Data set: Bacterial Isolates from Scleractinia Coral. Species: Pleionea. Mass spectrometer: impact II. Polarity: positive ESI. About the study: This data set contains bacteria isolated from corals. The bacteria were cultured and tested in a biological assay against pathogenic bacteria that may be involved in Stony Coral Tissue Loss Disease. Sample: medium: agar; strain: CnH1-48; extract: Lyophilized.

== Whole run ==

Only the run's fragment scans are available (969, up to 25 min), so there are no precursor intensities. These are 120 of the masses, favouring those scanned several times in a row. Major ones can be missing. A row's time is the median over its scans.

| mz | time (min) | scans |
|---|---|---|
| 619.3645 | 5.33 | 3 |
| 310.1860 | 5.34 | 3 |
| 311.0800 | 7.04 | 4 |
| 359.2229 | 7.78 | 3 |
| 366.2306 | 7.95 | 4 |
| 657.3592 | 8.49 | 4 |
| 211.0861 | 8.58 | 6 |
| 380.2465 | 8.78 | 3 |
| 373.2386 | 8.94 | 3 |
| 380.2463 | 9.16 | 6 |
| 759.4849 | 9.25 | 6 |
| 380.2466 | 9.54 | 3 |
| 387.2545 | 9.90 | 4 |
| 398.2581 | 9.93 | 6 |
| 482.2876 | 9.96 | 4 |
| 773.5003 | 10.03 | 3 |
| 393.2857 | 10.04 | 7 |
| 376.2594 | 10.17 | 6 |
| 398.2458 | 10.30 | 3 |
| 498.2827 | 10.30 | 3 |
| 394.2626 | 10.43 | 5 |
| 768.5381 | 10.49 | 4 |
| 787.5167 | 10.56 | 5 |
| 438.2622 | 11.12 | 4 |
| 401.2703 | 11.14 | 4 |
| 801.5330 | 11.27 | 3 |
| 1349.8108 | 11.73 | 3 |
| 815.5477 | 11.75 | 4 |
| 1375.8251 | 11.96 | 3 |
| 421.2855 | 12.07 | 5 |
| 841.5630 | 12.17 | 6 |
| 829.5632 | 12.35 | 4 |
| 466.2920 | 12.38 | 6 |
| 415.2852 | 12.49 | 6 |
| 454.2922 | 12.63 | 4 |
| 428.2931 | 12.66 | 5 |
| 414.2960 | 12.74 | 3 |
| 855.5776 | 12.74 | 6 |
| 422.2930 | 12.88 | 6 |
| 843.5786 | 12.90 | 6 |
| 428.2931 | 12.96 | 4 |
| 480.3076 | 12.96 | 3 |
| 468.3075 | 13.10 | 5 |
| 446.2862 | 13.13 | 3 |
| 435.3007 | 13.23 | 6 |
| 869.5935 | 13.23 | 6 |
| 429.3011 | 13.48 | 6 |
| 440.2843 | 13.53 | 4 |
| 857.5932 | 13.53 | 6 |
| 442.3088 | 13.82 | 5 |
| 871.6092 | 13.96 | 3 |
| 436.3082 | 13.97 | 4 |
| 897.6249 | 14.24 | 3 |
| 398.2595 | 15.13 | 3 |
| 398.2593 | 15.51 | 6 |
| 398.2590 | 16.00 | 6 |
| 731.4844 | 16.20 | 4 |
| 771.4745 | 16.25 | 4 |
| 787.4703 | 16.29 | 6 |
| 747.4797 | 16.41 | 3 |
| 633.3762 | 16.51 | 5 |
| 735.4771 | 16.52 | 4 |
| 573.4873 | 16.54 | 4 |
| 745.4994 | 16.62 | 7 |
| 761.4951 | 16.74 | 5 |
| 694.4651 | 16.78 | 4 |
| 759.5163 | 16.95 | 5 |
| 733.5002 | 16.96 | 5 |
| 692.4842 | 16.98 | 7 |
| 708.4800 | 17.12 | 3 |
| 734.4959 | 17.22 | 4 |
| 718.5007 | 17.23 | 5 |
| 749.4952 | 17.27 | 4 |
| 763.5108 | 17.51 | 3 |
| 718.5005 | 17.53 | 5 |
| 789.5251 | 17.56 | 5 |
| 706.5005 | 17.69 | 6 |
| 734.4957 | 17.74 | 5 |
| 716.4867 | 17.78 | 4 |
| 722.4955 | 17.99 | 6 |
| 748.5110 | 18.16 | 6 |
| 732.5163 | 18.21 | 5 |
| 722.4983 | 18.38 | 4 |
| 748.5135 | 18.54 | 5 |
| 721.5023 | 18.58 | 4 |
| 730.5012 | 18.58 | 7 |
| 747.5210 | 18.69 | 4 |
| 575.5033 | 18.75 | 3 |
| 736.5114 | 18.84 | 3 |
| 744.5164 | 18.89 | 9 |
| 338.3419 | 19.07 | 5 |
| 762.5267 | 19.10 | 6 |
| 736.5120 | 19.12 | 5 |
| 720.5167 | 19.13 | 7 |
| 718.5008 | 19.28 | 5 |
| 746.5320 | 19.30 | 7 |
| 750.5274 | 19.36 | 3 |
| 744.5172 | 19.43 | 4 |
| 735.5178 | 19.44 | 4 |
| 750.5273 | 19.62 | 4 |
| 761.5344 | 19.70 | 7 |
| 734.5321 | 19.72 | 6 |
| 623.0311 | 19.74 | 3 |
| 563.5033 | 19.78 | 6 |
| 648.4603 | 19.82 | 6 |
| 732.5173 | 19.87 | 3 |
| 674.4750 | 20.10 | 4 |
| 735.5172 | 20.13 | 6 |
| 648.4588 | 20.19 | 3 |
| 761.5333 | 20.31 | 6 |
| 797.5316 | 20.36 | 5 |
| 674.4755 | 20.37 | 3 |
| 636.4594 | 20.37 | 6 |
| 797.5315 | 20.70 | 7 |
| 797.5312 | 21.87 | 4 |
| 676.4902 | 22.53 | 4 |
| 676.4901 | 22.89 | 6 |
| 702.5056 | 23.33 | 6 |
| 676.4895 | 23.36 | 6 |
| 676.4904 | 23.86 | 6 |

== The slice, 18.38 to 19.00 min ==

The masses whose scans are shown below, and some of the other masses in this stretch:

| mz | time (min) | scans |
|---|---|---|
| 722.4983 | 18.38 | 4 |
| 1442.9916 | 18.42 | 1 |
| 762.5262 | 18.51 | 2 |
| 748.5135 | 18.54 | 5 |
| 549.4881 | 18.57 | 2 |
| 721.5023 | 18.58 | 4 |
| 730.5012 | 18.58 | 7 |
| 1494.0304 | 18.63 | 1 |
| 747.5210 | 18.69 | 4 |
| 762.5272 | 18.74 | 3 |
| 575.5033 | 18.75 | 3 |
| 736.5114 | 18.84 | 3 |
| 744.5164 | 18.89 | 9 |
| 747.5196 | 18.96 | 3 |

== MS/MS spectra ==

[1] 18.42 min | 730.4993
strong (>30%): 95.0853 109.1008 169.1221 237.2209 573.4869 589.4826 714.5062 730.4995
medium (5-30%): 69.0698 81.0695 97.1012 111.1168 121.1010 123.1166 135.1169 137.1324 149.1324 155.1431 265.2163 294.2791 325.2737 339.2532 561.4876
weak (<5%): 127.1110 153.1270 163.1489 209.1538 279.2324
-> Best ion formula, uncertain: C39H73NO9P+. (p = 0.87). Class: Glycerophospholipids.
Peaks:
730.4995 C39H73NO9P+ (precursor)
589.4826 C37H65O5+
573.4869 C37H65O4+
561.4876 C36H65O4+
339.2532 C20H35O4+
325.2737 C20H37O3+
294.2791 C19H36NO+
279.2324 C18H31O2+
265.2163 C17H29O2+
237.2209 C16H29O+
209.1538 C13H21O2+
169.1221 C10H17O2+
163.1489 C12H19+
155.1431 C10H19O+
153.1270 C10H17O+
149.1324 C11H17+
137.1324 C10H17+
135.1169 C10H15+
127.1110 C8H15O+
123.1166 C9H15+
121.1010 C9H13+
111.1168 C8H15+
109.1008 C8H13+
97.1012 C7H13+
95.0853 C7H11+
81.0695 C6H9+
69.0698 C5H9+

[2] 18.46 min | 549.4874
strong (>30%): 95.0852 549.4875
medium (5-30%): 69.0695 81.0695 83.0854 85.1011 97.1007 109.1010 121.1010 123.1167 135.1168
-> Composition C35H65O4+; not identified further. (p = 1.00). Class: Glycerolipids.
Peaks:
549.4875 C35H65O4+ (precursor)
135.1168 C10H15+
123.1167 C9H15+
121.1010 C9H13+
109.1010 C8H13+
97.1007 C7H13+
95.0852 C7H11+
85.1011 C6H13+
83.0854 C6H11+
81.0695 C6H9+
69.0695 C5H9+

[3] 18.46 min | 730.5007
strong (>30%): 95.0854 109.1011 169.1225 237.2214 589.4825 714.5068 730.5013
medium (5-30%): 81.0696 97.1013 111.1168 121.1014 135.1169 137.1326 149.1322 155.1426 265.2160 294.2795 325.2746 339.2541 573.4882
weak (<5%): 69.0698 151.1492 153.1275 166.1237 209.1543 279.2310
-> Likely the lipid PE 34:3;O (C39H72NO9P, [M+H]+). (p = 0.87).
Peaks:
730.5013 C39H73NO9P+ (precursor)
589.4825 C37H65O5+
573.4882 C37H65O4+
339.2541 C20H35O4+
325.2746 C20H37O3+
294.2795 C19H36NO+
279.2310 C18H31O2+
265.2160 C17H29O2+
237.2214 C16H29O+
209.1543 C13H21O2+
169.1225 C10H17O2+
155.1426 C10H19O+
153.1275 C10H17O+
149.1322 C11H17+
137.1326 C10H17+
135.1169 C10H15+
121.1014 C9H13+
111.1168 C8H15+
109.1011 C8H13+
97.1013 C7H13+
95.0854 C7H11+
81.0696 C6H9+
69.0698 C5H9+

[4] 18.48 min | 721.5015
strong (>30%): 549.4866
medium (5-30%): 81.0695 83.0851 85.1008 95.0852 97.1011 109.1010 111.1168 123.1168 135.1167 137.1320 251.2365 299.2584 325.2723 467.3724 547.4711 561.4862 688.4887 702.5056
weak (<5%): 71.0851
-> C38H74O10P+; most likely C38H73O10P as [M+H]+. No structure assigned. (p = 0.97). Class: Glycerophospholipids.
Peaks:
561.4862 C36H65O4+
549.4866 C35H65O4+
547.4711 C35H63O4+
467.3724 C28H51O5+
325.2723 C20H37O3+
299.2584 C18H35O3+
251.2365 C17H31O+
137.1320 C10H17+
135.1167 C10H15+
123.1168 C9H15+
111.1168 C8H15+
109.1010 C8H13+
97.1011 C7H13+
95.0852 C7H11+
85.1008 C6H13+
83.0851 C6H11+
81.0695 C6H9+
71.0851 C5H11+

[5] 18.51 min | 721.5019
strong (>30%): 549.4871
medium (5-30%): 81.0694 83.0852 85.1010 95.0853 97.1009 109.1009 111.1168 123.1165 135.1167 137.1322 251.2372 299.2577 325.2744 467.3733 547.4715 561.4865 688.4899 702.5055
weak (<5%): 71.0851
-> C38H74O10P+; most likely C38H73O10P as [M+H]+. No structure assigned. (p = 0.98). Class: Glycerophospholipids.
Peaks:
561.4865 C36H65O4+
549.4871 C35H65O4+
547.4715 C35H63O4+
467.3733 C28H51O5+
325.2744 C20H37O3+
299.2577 C18H35O3+
251.2372 C17H31O+
137.1322 C10H17+
135.1167 C10H15+
123.1165 C9H15+
111.1168 C8H15+
109.1009 C8H13+
97.1009 C7H13+
95.0853 C7H11+
85.1010 C6H13+
83.0852 C6H11+
81.0694 C6H9+
71.0851 C5H11+

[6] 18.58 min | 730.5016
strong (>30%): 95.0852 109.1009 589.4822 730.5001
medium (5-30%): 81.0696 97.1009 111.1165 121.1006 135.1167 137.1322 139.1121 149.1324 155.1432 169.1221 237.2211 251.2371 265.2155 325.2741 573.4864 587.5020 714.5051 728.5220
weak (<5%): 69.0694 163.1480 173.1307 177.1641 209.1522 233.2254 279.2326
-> Best ion formula, uncertain: C39H73NO9P+. (p = 0.87). Class: Glycerophospholipids.
Peaks:
730.5001 C39H73NO9P+ (precursor)
589.4822 C37H65O5+
587.5020 C38H67O4+
573.4864 C37H65O4+
325.2741 C20H37O3+
279.2326 C18H31O2+
265.2155 C17H29O2+
251.2371 C17H31O+
237.2211 C16H29O+
233.2254 C17H29+
209.1522 C13H21O2+
177.1641 C13H21+
169.1221 C10H17O2+
163.1480 C12H19+
155.1432 C10H19O+
149.1324 C11H17+
139.1121 C9H15O+
137.1322 C10H17+
135.1167 C10H15+
121.1006 C9H13+
111.1165 C8H15+
109.1009 C8H13+
97.1009 C7H13+
95.0852 C7H11+
81.0696 C6H9+
69.0694 C5H9+

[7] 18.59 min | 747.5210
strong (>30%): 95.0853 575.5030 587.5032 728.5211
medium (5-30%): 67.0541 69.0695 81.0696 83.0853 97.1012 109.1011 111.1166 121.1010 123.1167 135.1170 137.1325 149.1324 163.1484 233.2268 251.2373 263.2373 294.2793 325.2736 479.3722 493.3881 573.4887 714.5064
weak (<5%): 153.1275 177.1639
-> Best ion formula, uncertain: C40H76O10P+.
Peaks:
587.5032 C38H67O4+
575.5030 C37H67O4+
573.4887 C37H65O4+
493.3881 C30H53O5+
479.3722 C29H51O5+
325.2736 C20H37O3+
263.2373 C18H31O+
251.2373 C17H31O+
233.2268 C17H29+
177.1639 C13H21+
163.1484 C12H19+
153.1275 C10H17O+
149.1324 C11H17+
137.1325 C10H17+
135.1170 C10H15+
123.1167 C9H15+
121.1010 C9H13+
111.1166 C8H15+
109.1011 C8H13+
97.1012 C7H13+
95.0853 C7H11+
83.0853 C6H11+
81.0696 C6H9+
69.0695 C5H9+
67.0541 C5H7+

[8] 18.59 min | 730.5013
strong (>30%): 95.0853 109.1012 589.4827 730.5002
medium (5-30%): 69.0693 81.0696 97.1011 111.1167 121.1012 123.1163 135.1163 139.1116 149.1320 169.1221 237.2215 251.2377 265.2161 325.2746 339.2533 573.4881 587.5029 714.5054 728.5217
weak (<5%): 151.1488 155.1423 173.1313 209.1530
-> Best ion formula, uncertain: C39H73NO9P+. (p = 0.87). Class: Glycerophospholipids.
Peaks:
730.5002 C39H73NO9P+ (precursor)
589.4827 C37H65O5+
587.5029 C38H67O4+
573.4881 C37H65O4+
339.2533 C20H35O4+
325.2746 C20H37O3+
265.2161 C17H29O2+
251.2377 C17H31O+
237.2215 C16H29O+
209.1530 C13H21O2+
173.1313 C13H17+
169.1221 C10H17O2+
155.1423 C10H19O+
151.1488 C11H19+
149.1320 C11H17+
139.1116 C9H15O+
135.1163 C10H15+
123.1163 C9H15+
121.1012 C9H13+
111.1167 C8H15+
109.1012 C8H13+
97.1011 C7H13+
95.0853 C7H11+
81.0696 C6H9+
69.0693 C5H9+

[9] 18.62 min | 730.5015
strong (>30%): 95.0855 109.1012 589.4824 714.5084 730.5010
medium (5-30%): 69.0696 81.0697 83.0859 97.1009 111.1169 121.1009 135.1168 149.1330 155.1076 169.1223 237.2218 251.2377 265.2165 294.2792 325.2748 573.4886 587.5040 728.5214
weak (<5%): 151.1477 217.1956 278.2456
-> Likely the lipid PE 34:3;O (C39H72NO9P, [M+H]+). (p = 0.86).
Peaks:
730.5010 C39H73NO9P+ (precursor)
589.4824 C37H65O5+
587.5040 C38H67O4+
573.4886 C37H65O4+
325.2748 C20H37O3+
294.2792 C19H36NO+
265.2165 C17H29O2+
251.2377 C17H31O+
237.2218 C16H29O+
217.1956 C16H25+
169.1223 C10H17O2+
155.1076 C9H15O2+
151.1477 C11H19+
149.1330 C11H17+
135.1168 C10H15+
121.1009 C9H13+
111.1169 C8H15+
109.1012 C8H13+
97.1009 C7H13+
95.0855 C7H11+
83.0859 C6H11+
81.0697 C6H9+
69.0696 C5H9+

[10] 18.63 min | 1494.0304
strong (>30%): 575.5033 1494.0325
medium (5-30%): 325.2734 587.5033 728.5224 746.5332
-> Composition C80H151O20P2+; not identified further. This ion alone may not settle the call. Some main peaks are unassigned, so the spectrum may be mixed.

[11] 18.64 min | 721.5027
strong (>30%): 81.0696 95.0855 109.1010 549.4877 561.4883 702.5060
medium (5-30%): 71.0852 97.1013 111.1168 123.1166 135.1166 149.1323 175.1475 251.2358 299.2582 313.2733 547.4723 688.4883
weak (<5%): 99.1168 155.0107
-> C38H74O10P+; most likely C38H73O10P as [M+H]+. No structure assigned. (p = 0.98). Class: Glycerophospholipids.
Peaks:
561.4883 C36H65O4+
549.4877 C35H65O4+
547.4723 C35H63O4+
313.2733 C19H37O3+
299.2582 C18H35O3+
251.2358 C17H31O+
175.1475 C13H19+
155.0107 C3H8O5P+
149.1323 C11H17+
135.1166 C10H15+
123.1166 C9H15+
111.1168 C8H15+
109.1010 C8H13+
99.1168 C7H15+
97.1013 C7H13+
95.0855 C7H11+
81.0696 C6H9+
71.0852 C5H11+

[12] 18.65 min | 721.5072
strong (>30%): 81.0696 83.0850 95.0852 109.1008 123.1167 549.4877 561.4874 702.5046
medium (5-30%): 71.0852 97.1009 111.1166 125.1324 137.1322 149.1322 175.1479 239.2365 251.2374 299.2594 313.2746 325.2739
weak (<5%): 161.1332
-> C38H74O10P+; most likely C38H73O10P as [M+H]+. No structure assigned. (p = 0.98). Class: Glycerophospholipids.
Peaks:
561.4874 C36H65O4+
549.4877 C35H65O4+
325.2739 C20H37O3+
313.2746 C19H37O3+
299.2594 C18H35O3+
251.2374 C17H31O+
239.2365 C16H31O+
175.1479 C13H19+
161.1332 C12H17+
149.1322 C11H17+
137.1322 C10H17+
125.1324 C9H17+
123.1167 C9H15+
111.1166 C8H15+
109.1008 C8H13+
97.1009 C7H13+
95.0852 C7H11+
83.0850 C6H11+
81.0696 C6H9+
71.0852 C5H11+

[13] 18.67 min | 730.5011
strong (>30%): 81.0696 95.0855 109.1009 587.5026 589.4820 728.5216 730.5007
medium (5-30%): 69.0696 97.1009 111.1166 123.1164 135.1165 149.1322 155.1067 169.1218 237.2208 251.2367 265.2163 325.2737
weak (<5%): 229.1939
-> Best ion formula, uncertain: C39H73NO9P+. (p = 0.87). Class: Glycerophospholipids.
Peaks:
730.5007 C39H73NO9P+ (precursor)
589.4820 C37H65O5+
587.5026 C38H67O4+
325.2737 C20H37O3+
265.2163 C17H29O2+
251.2367 C17H31O+
237.2208 C16H29O+
229.1939 C17H25+
169.1218 C10H17O2+
155.1067 C9H15O2+
149.1322 C11H17+
135.1165 C10H15+
123.1164 C9H15+
111.1166 C8H15+
109.1009 C8H13+
97.1009 C7H13+
95.0855 C7H11+
81.0696 C6H9+
69.0696 C5H9+

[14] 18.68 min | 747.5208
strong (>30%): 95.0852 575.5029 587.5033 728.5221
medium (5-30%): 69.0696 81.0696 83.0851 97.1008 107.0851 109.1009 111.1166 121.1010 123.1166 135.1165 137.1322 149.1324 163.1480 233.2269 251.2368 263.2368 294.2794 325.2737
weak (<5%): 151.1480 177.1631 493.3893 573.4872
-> Best ion formula, uncertain: C40H76O10P+.
Peaks:
587.5033 C38H67O4+
575.5029 C37H67O4+
573.4872 C37H65O4+
493.3893 C30H53O5+
325.2737 C20H37O3+
263.2368 C18H31O+
251.2368 C17H31O+
233.2269 C17H29+
177.1631 C13H21+
163.1480 C12H19+
151.1480 C11H19+
149.1324 C11H17+
137.1322 C10H17+
135.1165 C10H15+
123.1166 C9H15+
121.1010 C9H13+
111.1166 C8H15+
109.1009 C8H13+
107.0851 C8H11+
97.1008 C7H13+
95.0852 C7H11+
83.0851 C6H11+
81.0696 C6H9+
69.0696 C5H9+

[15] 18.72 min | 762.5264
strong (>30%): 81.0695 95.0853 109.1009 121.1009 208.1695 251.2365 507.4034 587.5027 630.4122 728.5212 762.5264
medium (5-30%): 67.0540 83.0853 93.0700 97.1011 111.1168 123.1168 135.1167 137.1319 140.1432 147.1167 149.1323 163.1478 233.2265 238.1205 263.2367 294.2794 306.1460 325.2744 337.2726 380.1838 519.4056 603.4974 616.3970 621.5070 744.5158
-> Likely the lipid PS 34:1 (C40H76NO10P, [M+H]+). (p = 0.71).
Peaks:
762.5264 C40H77NO10P+ (precursor)
744.5158 C40H75NO9P+ (loss of H2O)
630.4122 C33H61NO8P+
621.5070 C38H69O6+
616.3970 C32H59NO8P+
603.4974 C38H67O5+
587.5027 C38H67O4+
519.4056 C32H55O5+
507.4034 C31H55O5+
337.2726 C21H37O3+
325.2744 C20H37O3+
306.1460 C13H25NO5P+
294.2794 C19H36NO+
263.2367 C18H31O+
251.2365 C17H31O+
238.1205 C9H21NO4P+
233.2265 C17H29+
208.1695 C13H22NO+
163.1478 C12H19+
149.1323 C11H17+
147.1167 C11H15+
140.1432 C9H18N+
137.1319 C10H17+
135.1167 C10H15+
123.1168 C9H15+
121.1009 C9H13+
111.1168 C8H15+
109.1009 C8H13+
97.1011 C7H13+
95.0853 C7H11+
93.0700 C7H9+
83.0853 C6H11+
81.0695 C6H9+
67.0540 C5H7+

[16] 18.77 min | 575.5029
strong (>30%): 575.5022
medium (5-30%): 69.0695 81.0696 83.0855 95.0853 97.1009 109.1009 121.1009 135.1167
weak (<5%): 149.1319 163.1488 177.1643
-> Composition C37H67O4+; not identified further. (p = 0.99).
Peaks:
575.5022 C37H67O4+ (precursor)
177.1643 C13H21+
163.1488 C12H19+
149.1319 C11H17+
135.1167 C10H15+
121.1009 C9H13+
109.1009 C8H13+
97.1009 C7H13+
95.0853 C7H11+
83.0855 C6H11+
81.0696 C6H9+
69.0695 C5H9+

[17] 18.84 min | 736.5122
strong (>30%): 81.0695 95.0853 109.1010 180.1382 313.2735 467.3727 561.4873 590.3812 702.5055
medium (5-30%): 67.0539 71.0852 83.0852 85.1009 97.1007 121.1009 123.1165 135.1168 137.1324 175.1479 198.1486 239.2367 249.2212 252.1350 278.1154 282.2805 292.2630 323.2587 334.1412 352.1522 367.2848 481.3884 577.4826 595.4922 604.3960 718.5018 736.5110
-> Tentatively the lipid PE 33:1;O2 (C38H74NO10P, [M+H]+). (p = 0.50).
Peaks:
736.5110 C38H75NO10P+ (precursor)
718.5018 C38H73NO9P+ (loss of H2O)
604.3960 C31H59NO8P+
595.4922 C36H67O6+
590.3812 C30H57NO8P+
577.4826 C36H65O5+
561.4873 C36H65O4+
481.3884 C29H53O5+
467.3727 C28H51O5+
367.2848 C22H39O4+
334.1412 C14H25NO6P+
323.2587 C20H35O3+
313.2735 C19H37O3+
292.2630 C19H34NO+
282.2805 C18H36NO+
278.1154 C11H21NO5P+
252.1350 C10H23NO4P+
249.2212 C17H29O+
239.2367 C16H31O+
198.1486 C11H20NO2+
180.1382 C11H18NO+
175.1479 C13H19+
137.1324 C10H17+
135.1168 C10H15+
123.1165 C9H15+
121.1009 C9H13+
109.1010 C8H13+
97.1007 C7H13+
95.0853 C7H11+
85.1009 C6H13+
83.0852 C6H11+
81.0695 C6H9+
71.0852 C5H11+
67.0539 C5H7+

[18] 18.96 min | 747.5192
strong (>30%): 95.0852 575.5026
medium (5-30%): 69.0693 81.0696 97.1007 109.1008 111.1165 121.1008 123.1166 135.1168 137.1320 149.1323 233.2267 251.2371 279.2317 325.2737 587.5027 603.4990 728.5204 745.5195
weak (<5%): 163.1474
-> Best ion formula, uncertain: C40H76O10P+.
Peaks:
603.4990 C38H67O5+
587.5027 C38H67O4+
575.5026 C37H67O4+
325.2737 C20H37O3+
279.2317 C18H31O2+
251.2371 C17H31O+
233.2267 C17H29+
163.1474 C12H19+
149.1323 C11H17+
137.1320 C10H17+
135.1168 C10H15+
123.1166 C9H15+
121.1008 C9H13+
111.1165 C8H15+
109.1008 C8H13+
97.1007 C7H13+
95.0852 C7H11+
81.0696 C6H9+
69.0693 C5H9+

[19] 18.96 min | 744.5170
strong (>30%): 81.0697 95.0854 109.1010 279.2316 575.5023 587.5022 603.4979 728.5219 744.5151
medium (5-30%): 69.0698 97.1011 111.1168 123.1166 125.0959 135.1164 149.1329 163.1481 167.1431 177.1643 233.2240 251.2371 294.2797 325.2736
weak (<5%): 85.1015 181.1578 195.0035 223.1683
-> Best ion formula, uncertain: C40H75NO9P+. (p = 0.50).
Peaks:
744.5151 C40H75NO9P+ (precursor)
603.4979 C38H67O5+
587.5022 C38H67O4+
575.5023 C37H67O4+
325.2736 C20H37O3+
294.2797 C19H36NO+
279.2316 C18H31O2+
251.2371 C17H31O+
223.1683 C14H23O2+
181.1578 C12H21O+
177.1643 C13H21+
167.1431 C11H19O+
163.1481 C12H19+
149.1329 C11H17+
135.1164 C10H15+
125.0959 C8H13O+
123.1166 C9H15+
111.1168 C8H15+
109.1010 C8H13+
97.1011 C7H13+
95.0854 C7H11+
85.1015 C6H13+
81.0697 C6H9+
69.0698 C5H9+

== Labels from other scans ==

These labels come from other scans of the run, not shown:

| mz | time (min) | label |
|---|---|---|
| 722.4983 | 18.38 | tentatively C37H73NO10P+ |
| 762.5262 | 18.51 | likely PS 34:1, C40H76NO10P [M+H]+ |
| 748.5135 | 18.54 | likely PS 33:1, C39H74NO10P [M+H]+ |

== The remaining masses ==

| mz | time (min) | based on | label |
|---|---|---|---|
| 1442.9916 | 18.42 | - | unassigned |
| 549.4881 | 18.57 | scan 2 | C35H65O4+ |
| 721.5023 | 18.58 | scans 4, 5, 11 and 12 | probably C38H73O10P [M+H]+ |
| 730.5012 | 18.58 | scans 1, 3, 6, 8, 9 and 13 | likely PE 34:3;O, C39H72NO9P [M+H]+ |
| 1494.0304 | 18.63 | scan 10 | probably C80H151O20P2+ (the spectrum may be mixed) |
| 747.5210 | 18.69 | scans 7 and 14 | tentatively C40H76O10P+ |
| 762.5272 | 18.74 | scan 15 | likely PS 34:1, C40H76NO10P [M+H]+ |
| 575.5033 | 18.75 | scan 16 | C37H67O4+ |
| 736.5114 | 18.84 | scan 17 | tentatively PE 33:1;O2, C38H74NO10P [M+H]+ |
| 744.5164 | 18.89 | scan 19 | tentatively C40H75NO9P+ |
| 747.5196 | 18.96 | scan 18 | tentatively C40H76O10P+ |